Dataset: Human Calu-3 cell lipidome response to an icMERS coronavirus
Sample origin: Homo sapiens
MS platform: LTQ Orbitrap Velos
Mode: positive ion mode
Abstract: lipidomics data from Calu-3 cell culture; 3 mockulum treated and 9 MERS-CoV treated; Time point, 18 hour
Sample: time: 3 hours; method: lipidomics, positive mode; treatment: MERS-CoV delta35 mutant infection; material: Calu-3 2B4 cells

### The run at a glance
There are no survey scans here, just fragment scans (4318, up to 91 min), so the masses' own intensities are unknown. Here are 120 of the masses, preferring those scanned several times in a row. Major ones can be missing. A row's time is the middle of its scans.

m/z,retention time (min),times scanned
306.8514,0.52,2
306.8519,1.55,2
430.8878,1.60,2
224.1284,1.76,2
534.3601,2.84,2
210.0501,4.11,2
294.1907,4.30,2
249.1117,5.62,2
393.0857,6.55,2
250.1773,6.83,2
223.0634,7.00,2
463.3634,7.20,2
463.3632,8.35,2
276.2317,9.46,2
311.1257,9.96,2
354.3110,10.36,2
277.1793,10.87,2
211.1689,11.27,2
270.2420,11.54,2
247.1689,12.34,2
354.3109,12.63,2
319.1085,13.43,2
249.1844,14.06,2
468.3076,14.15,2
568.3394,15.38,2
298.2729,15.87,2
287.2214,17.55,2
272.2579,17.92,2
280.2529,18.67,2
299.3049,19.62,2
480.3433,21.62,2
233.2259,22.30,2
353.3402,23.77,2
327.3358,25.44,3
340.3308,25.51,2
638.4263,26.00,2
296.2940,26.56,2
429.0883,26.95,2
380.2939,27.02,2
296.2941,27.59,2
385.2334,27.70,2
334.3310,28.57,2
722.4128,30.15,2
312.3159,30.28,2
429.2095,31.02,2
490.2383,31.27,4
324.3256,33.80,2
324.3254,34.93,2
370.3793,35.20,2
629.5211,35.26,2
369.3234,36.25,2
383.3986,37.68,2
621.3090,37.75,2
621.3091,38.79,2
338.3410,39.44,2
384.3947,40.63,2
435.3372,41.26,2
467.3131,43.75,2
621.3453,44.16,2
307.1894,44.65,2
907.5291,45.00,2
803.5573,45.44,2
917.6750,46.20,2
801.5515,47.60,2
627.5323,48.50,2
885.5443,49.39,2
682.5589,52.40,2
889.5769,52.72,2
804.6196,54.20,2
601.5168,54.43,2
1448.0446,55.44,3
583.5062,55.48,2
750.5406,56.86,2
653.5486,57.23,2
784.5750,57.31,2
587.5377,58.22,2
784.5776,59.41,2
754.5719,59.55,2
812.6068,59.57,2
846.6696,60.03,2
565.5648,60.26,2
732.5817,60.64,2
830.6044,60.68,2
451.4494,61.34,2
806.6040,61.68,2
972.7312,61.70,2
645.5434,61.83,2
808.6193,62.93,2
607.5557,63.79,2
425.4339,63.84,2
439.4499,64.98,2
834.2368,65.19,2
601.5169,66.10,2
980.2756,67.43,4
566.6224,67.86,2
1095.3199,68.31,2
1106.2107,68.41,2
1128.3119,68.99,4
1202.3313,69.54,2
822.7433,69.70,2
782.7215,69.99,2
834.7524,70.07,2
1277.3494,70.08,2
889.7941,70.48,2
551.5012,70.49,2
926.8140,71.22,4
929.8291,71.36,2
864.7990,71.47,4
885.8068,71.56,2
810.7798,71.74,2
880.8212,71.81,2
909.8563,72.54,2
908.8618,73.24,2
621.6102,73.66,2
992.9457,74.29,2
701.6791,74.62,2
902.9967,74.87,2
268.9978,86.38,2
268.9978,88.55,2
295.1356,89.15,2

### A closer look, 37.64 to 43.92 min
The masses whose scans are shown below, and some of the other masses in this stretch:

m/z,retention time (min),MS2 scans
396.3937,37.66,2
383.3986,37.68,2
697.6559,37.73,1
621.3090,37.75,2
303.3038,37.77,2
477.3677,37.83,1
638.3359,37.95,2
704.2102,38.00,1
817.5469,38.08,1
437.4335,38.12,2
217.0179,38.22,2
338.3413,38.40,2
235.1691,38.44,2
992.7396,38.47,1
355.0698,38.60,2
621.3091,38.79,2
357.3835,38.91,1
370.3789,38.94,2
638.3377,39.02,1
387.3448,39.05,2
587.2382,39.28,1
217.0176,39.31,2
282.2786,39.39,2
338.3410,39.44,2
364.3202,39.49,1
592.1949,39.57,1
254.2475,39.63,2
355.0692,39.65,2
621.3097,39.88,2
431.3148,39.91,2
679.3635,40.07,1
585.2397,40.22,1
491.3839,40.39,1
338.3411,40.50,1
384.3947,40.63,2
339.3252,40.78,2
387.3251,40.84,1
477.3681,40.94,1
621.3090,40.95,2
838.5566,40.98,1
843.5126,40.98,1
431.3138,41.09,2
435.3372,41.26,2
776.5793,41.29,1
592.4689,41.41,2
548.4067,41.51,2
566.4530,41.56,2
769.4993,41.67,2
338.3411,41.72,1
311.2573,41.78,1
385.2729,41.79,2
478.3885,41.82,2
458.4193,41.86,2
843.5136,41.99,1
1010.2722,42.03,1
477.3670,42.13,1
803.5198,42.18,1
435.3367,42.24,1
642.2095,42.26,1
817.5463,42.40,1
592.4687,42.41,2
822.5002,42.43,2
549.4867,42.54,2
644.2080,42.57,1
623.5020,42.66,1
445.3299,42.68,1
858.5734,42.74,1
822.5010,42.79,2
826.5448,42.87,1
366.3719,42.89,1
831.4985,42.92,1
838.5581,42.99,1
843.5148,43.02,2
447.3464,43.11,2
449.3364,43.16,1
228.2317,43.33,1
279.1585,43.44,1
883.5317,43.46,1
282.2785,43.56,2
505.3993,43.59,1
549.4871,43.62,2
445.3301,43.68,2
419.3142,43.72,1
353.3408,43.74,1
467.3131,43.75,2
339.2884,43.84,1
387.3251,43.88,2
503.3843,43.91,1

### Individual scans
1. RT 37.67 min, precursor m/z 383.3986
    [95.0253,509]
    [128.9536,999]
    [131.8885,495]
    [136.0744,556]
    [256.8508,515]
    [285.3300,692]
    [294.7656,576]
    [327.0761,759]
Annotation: Best ion formula, uncertain: C24H51N2O+. A better scan would help confirm this.

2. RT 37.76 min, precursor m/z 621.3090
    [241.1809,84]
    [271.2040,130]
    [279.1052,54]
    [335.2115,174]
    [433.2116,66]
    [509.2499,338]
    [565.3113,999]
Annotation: Composition C33H51O7P2+; not identified further. A better scan would help confirm this.

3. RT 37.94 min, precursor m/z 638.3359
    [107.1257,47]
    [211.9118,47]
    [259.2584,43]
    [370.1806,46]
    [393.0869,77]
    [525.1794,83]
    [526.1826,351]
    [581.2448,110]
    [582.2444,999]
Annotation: Best ion formula, uncertain: C33H54NO7P2+. Another ion of the same compound would help confirm this. Much of the strong signal is not assigned to this ion.

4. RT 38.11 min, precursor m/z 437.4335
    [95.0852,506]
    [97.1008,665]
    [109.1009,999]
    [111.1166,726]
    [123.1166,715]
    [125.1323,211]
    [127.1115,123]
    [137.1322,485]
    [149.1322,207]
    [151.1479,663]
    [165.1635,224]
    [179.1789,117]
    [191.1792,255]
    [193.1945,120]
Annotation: Ion C29H57O2+, likely [M+H]+ of C29H56O2; structure open. Estimated probability 0.86.
Peaks: 193.1945 C14H25+; 191.1792 C14H23+; 179.1789 C13H23+; 165.1635 C12H21+; 151.1479 C11H19+; 149.1322 C11H17+; 137.1322 C10H17+; 127.1115 C8H15O+; 125.1323 C9H17+; 123.1166 C9H15+; 111.1166 C8H15+; 109.1009 C8H13+; 97.1008 C7H13+; 95.0852 C7H11+

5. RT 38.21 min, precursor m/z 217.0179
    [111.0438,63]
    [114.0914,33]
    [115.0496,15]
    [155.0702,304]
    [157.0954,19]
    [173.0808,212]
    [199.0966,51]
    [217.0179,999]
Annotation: Low-mass fragments fit 111.0438 C6H7O2+. Formula: undetermined. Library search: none.

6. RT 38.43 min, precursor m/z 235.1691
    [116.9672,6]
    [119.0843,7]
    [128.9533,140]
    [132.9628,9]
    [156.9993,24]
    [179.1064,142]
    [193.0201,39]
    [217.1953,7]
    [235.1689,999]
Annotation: [M+H]+ of C15H22O2; best candidate, uncertain: 3,5-Ditert-butyl-4-hydroxybenzaldehyde, CC(C)(C)c1cc(C=O)cc(C(C)(C)C)c1O.

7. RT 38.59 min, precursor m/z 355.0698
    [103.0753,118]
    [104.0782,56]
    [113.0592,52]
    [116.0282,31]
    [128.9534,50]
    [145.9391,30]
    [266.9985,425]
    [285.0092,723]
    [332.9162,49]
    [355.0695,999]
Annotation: Likely siloxane background ion. Estimated probability 0.95.

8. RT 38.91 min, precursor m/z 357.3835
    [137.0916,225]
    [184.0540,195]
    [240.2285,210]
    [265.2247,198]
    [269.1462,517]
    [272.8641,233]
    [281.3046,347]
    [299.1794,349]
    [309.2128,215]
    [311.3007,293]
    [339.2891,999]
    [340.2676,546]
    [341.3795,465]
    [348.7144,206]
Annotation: Formula: undetermined. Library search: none.

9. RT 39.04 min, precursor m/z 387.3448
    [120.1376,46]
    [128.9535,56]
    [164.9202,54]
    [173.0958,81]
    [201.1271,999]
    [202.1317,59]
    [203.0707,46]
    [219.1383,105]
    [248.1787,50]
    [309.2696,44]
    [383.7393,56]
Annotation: Tentative formulas, best first: C23H47O4+, score 0.12. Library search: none.

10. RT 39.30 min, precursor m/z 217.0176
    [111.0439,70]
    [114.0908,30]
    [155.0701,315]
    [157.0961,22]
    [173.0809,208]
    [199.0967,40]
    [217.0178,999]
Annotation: Low-mass fragments fit 111.0439 C6H7O2+. Formula: undetermined. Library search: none.

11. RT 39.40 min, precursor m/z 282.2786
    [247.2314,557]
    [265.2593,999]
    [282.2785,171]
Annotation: Best ion formula, uncertain: C18H36NO+. Much of the strong signal is not assigned to this ion.

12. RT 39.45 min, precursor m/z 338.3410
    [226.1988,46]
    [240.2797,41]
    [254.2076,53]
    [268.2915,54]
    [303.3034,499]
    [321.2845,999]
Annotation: Composition C22H44NO+; not identified further. A better scan would help confirm this. Much of the strong signal is not assigned to this ion.

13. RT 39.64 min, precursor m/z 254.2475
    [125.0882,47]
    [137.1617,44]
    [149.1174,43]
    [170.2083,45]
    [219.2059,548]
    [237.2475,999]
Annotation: Composition C16H32NO+; not identified further. A better scan would help confirm this. Much of the strong signal is not assigned to this ion.

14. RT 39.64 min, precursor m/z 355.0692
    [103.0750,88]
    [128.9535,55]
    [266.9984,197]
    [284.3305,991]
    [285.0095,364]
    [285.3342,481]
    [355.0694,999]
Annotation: Likely siloxane background ion. Estimated probability 0.95.

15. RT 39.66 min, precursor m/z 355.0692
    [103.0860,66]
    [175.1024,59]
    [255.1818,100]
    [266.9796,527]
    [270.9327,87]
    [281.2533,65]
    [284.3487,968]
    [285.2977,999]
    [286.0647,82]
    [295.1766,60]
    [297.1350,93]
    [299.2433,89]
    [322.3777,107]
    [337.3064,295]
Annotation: Likely siloxane background ion. A better scan would help confirm this. Estimated probability 0.93.

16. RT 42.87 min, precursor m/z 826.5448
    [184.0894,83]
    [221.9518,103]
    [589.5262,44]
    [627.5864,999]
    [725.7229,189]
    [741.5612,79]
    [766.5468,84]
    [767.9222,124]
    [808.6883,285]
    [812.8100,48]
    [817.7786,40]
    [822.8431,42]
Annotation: Best ion formula, uncertain: C41H81NO13P+. Another ion of the same compound would help confirm this.

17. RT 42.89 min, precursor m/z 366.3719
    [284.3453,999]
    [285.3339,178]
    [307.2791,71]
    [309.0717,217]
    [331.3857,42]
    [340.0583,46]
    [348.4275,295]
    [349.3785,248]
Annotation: Composition C24H48NO+; not identified further. A better scan would help confirm this.

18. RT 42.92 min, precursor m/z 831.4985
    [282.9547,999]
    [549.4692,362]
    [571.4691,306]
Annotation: Best ion formula, uncertain: C41H77NaO13P+. A better scan would help confirm this.

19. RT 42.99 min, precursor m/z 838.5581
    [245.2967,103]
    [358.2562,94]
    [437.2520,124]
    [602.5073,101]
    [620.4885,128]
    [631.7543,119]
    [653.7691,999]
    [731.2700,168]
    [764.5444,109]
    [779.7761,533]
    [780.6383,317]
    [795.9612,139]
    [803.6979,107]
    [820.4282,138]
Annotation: Best ion formula, uncertain: C46H81NO10P+. A better scan would help confirm this. Much of the strong signal is not assigned to this ion.

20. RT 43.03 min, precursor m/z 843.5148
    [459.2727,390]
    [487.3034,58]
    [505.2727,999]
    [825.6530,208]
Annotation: Best ion formula, uncertain: C46H77NaO10P+. A better scan would help confirm this.

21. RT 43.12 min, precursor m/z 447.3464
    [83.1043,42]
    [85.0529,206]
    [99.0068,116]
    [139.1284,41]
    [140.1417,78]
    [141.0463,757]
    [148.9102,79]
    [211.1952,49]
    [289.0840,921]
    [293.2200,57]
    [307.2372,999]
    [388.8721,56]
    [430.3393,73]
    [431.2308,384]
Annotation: Composition C28H47O4+; not identified further. A better scan would help confirm this. Much of the strong signal is not assigned to this ion.

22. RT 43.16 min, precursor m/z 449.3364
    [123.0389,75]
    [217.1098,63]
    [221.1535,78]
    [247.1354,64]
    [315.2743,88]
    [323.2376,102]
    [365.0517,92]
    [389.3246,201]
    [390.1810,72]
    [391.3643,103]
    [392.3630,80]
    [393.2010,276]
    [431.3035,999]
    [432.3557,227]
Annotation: Best ion formula, uncertain: C26H45N2O4+. Estimated probability 0.55.
Peaks: 431.3035 C26H41NO4+•; 323.2376 C23H31O+; 221.1535 C14H21O2+; 123.0389 C2H7N2O4+

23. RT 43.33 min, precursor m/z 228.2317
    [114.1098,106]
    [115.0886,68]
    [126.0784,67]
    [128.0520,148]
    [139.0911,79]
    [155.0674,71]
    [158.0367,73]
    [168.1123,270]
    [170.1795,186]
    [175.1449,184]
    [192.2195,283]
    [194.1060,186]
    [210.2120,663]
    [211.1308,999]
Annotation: Best ion formula, uncertain: C14H30NO+. A better scan would help confirm this.

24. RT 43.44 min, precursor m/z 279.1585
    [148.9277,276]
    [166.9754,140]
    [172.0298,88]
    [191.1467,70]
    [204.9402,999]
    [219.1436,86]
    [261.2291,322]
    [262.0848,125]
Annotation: Best ion formula, uncertain: C16H23O4+. A better scan would help confirm this. Much of the strong signal is not assigned to this ion.

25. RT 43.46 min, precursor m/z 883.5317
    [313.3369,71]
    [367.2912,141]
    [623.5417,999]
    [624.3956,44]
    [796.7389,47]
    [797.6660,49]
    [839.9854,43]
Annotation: Composition C47H80O13P+; not identified further. A better scan would help confirm this.

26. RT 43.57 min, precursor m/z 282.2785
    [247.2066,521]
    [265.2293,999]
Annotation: Best ion formula, uncertain: C18H36NO+. Much of the strong signal is not assigned to this ion.

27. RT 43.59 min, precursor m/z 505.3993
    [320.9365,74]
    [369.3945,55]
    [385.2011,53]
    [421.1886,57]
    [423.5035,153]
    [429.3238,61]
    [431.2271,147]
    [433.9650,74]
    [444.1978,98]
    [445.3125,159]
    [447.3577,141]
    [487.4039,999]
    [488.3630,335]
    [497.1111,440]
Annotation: Best ion formula, uncertain: C30H53N2O4+. A better scan would help confirm this.

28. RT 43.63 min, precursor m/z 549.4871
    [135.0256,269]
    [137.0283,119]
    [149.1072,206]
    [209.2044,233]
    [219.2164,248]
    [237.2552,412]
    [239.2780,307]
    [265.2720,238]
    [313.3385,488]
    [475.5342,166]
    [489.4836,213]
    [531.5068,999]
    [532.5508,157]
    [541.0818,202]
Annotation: Composition C35H65O4+; not identified further. A better scan would help confirm this.

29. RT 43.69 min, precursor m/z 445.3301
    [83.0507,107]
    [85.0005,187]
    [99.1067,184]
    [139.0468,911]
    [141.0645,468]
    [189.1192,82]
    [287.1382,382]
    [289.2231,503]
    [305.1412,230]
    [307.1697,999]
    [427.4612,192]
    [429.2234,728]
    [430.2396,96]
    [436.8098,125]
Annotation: Best ion formula, uncertain: C28H45O4+. A better scan would help confirm this. Much of the strong signal is not assigned to this ion.

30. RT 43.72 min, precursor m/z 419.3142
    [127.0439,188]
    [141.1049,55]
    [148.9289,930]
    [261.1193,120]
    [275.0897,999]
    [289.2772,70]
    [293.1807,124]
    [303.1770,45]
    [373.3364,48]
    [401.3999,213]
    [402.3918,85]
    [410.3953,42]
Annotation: Best ion formula, uncertain: C26H43O4+. Much of the strong signal is not assigned to this ion.

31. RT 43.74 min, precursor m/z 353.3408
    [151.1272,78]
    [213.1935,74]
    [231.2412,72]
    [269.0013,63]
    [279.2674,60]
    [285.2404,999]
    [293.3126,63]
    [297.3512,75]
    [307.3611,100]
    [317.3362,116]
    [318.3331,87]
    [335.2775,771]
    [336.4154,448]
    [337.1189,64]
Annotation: Composition C23H45O2+; not identified further. A better scan would help confirm this. Much of the strong signal is not assigned to this ion.

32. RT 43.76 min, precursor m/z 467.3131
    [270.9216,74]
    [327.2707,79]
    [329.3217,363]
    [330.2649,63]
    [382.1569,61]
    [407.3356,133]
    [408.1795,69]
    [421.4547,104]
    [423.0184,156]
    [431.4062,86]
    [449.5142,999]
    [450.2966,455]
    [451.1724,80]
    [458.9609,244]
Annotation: Best ion formula, uncertain: C28H44NaO4+. Another ion of the same compound would help confirm this.

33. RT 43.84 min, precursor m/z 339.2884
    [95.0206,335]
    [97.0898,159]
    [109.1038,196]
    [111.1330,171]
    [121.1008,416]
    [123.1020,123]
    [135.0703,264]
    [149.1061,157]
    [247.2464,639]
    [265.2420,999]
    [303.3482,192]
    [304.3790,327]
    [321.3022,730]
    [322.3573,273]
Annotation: Best ion formula, uncertain: C21H39O3+.

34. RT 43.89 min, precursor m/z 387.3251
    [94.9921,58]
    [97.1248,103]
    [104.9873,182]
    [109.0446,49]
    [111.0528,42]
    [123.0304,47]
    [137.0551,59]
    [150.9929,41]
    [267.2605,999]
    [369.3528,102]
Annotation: Composition C26H43O2+; not identified further. A better scan would help confirm this. Much of the strong signal is not assigned to this ion.

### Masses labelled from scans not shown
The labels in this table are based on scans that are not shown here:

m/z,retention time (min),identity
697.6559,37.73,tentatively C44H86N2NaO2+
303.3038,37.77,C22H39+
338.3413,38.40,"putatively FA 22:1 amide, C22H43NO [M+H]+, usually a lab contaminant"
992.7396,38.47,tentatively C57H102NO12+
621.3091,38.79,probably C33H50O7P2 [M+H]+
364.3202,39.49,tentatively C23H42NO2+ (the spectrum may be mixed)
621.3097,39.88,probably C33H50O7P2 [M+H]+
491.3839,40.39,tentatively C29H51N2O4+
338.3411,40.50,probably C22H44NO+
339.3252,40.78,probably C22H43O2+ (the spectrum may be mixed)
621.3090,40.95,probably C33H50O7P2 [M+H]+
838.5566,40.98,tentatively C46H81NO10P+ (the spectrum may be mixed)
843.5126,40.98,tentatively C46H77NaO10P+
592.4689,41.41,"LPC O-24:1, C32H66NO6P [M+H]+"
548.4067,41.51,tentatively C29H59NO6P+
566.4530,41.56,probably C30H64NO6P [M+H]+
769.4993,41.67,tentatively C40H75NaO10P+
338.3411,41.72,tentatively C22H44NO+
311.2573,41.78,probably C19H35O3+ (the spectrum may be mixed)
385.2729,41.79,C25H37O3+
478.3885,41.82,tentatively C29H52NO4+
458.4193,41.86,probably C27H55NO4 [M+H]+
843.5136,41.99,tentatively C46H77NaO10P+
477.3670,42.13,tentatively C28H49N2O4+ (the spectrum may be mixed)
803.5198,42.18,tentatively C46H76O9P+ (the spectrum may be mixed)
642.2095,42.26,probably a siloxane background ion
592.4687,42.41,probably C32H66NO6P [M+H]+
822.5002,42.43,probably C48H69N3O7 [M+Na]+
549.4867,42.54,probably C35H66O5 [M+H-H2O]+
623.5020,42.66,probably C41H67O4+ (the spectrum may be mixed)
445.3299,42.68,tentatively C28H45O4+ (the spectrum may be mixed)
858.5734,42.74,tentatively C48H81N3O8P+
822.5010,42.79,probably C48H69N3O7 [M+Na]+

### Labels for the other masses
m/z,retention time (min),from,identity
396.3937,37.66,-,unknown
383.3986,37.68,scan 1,tentatively C24H51N2O+
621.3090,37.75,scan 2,probably C33H51O7P2+
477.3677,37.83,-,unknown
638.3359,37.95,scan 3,tentatively C33H54NO7P2+ (the spectrum may be mixed)
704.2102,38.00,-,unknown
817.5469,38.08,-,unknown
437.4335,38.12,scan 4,probably C29H56O2 [M+H]+
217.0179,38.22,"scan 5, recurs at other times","unknown (perhaps background, or a peak's tail)"
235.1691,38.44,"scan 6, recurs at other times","tentatively 3,5-Ditert-butyl-4-hydroxybenzaldehyde, C15H22O2 [M+H]+, usually a lab contaminant (perhaps background, or a peak's tail)"
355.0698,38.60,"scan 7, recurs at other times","probably a siloxane background ion (perhaps background, or a peak's tail)"
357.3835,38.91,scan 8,unknown
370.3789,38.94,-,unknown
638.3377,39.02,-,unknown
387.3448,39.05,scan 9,unknown
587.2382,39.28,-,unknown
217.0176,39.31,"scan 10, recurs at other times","unknown (perhaps background, or a peak's tail)"
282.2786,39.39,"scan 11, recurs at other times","tentatively C18H36NO+ (the spectrum may be mixed) (perhaps background, or a peak's tail)"
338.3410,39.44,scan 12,probably C22H44NO+ (the spectrum may be mixed)
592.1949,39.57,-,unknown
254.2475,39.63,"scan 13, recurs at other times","probably C16H32NO+ (the spectrum may be mixed) (perhaps background, or a peak's tail)"
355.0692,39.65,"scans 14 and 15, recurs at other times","probably a siloxane background ion (perhaps background, or a peak's tail)"
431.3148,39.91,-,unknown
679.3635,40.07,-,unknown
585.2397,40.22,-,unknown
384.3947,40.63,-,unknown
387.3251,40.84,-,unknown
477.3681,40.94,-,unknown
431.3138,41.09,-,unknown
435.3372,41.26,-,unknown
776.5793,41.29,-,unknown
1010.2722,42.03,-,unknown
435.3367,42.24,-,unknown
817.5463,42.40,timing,probably [M+NH4]+ of the molecule that gives 822.5002 (C48H69N3O7)
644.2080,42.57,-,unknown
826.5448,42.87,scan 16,tentatively C41H81NO13P+
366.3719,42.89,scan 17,probably C24H48NO+
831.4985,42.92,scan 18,tentatively C41H77NaO13P+
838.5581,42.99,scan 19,tentatively C46H81NO10P+ (the spectrum may be mixed)
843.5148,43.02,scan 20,tentatively C46H77NaO10P+
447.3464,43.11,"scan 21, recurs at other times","probably C28H47O4+ (the spectrum may be mixed) (perhaps background, or a peak's tail)"
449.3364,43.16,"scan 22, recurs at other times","tentatively C26H45N2O4+ (perhaps background, or a peak's tail)"
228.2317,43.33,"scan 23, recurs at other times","tentatively C14H30NO+ (perhaps background, or a peak's tail)"
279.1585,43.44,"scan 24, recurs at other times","tentatively C16H23O4+ (the spectrum may be mixed) (perhaps background, or a peak's tail)"
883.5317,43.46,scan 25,probably C47H80O13P+
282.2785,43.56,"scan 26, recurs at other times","tentatively C18H36NO+ (the spectrum may be mixed) (perhaps background, or a peak's tail)"
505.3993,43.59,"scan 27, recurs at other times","tentatively C30H53N2O4+ (perhaps background, or a peak's tail)"
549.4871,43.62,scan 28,probably C35H65O4+
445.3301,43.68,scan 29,tentatively C28H45O4+ (the spectrum may be mixed)
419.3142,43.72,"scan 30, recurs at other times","tentatively C26H43O4+ (the spectrum may be mixed) (perhaps background, or a peak's tail)"
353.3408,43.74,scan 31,probably C23H45O2+ (the spectrum may be mixed)
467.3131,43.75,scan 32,tentatively C28H44NaO4+
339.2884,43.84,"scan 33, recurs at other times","tentatively C21H39O3+ (perhaps background, or a peak's tail)"
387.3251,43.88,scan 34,probably C26H43O2+ (the spectrum may be mixed)
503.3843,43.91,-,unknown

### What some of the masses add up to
- At 42.43 min, 2 masses probably come from one molecule, C48H69N3O7: 822.5002 [M+Na]+ and 817.5463 [M+NH4]+.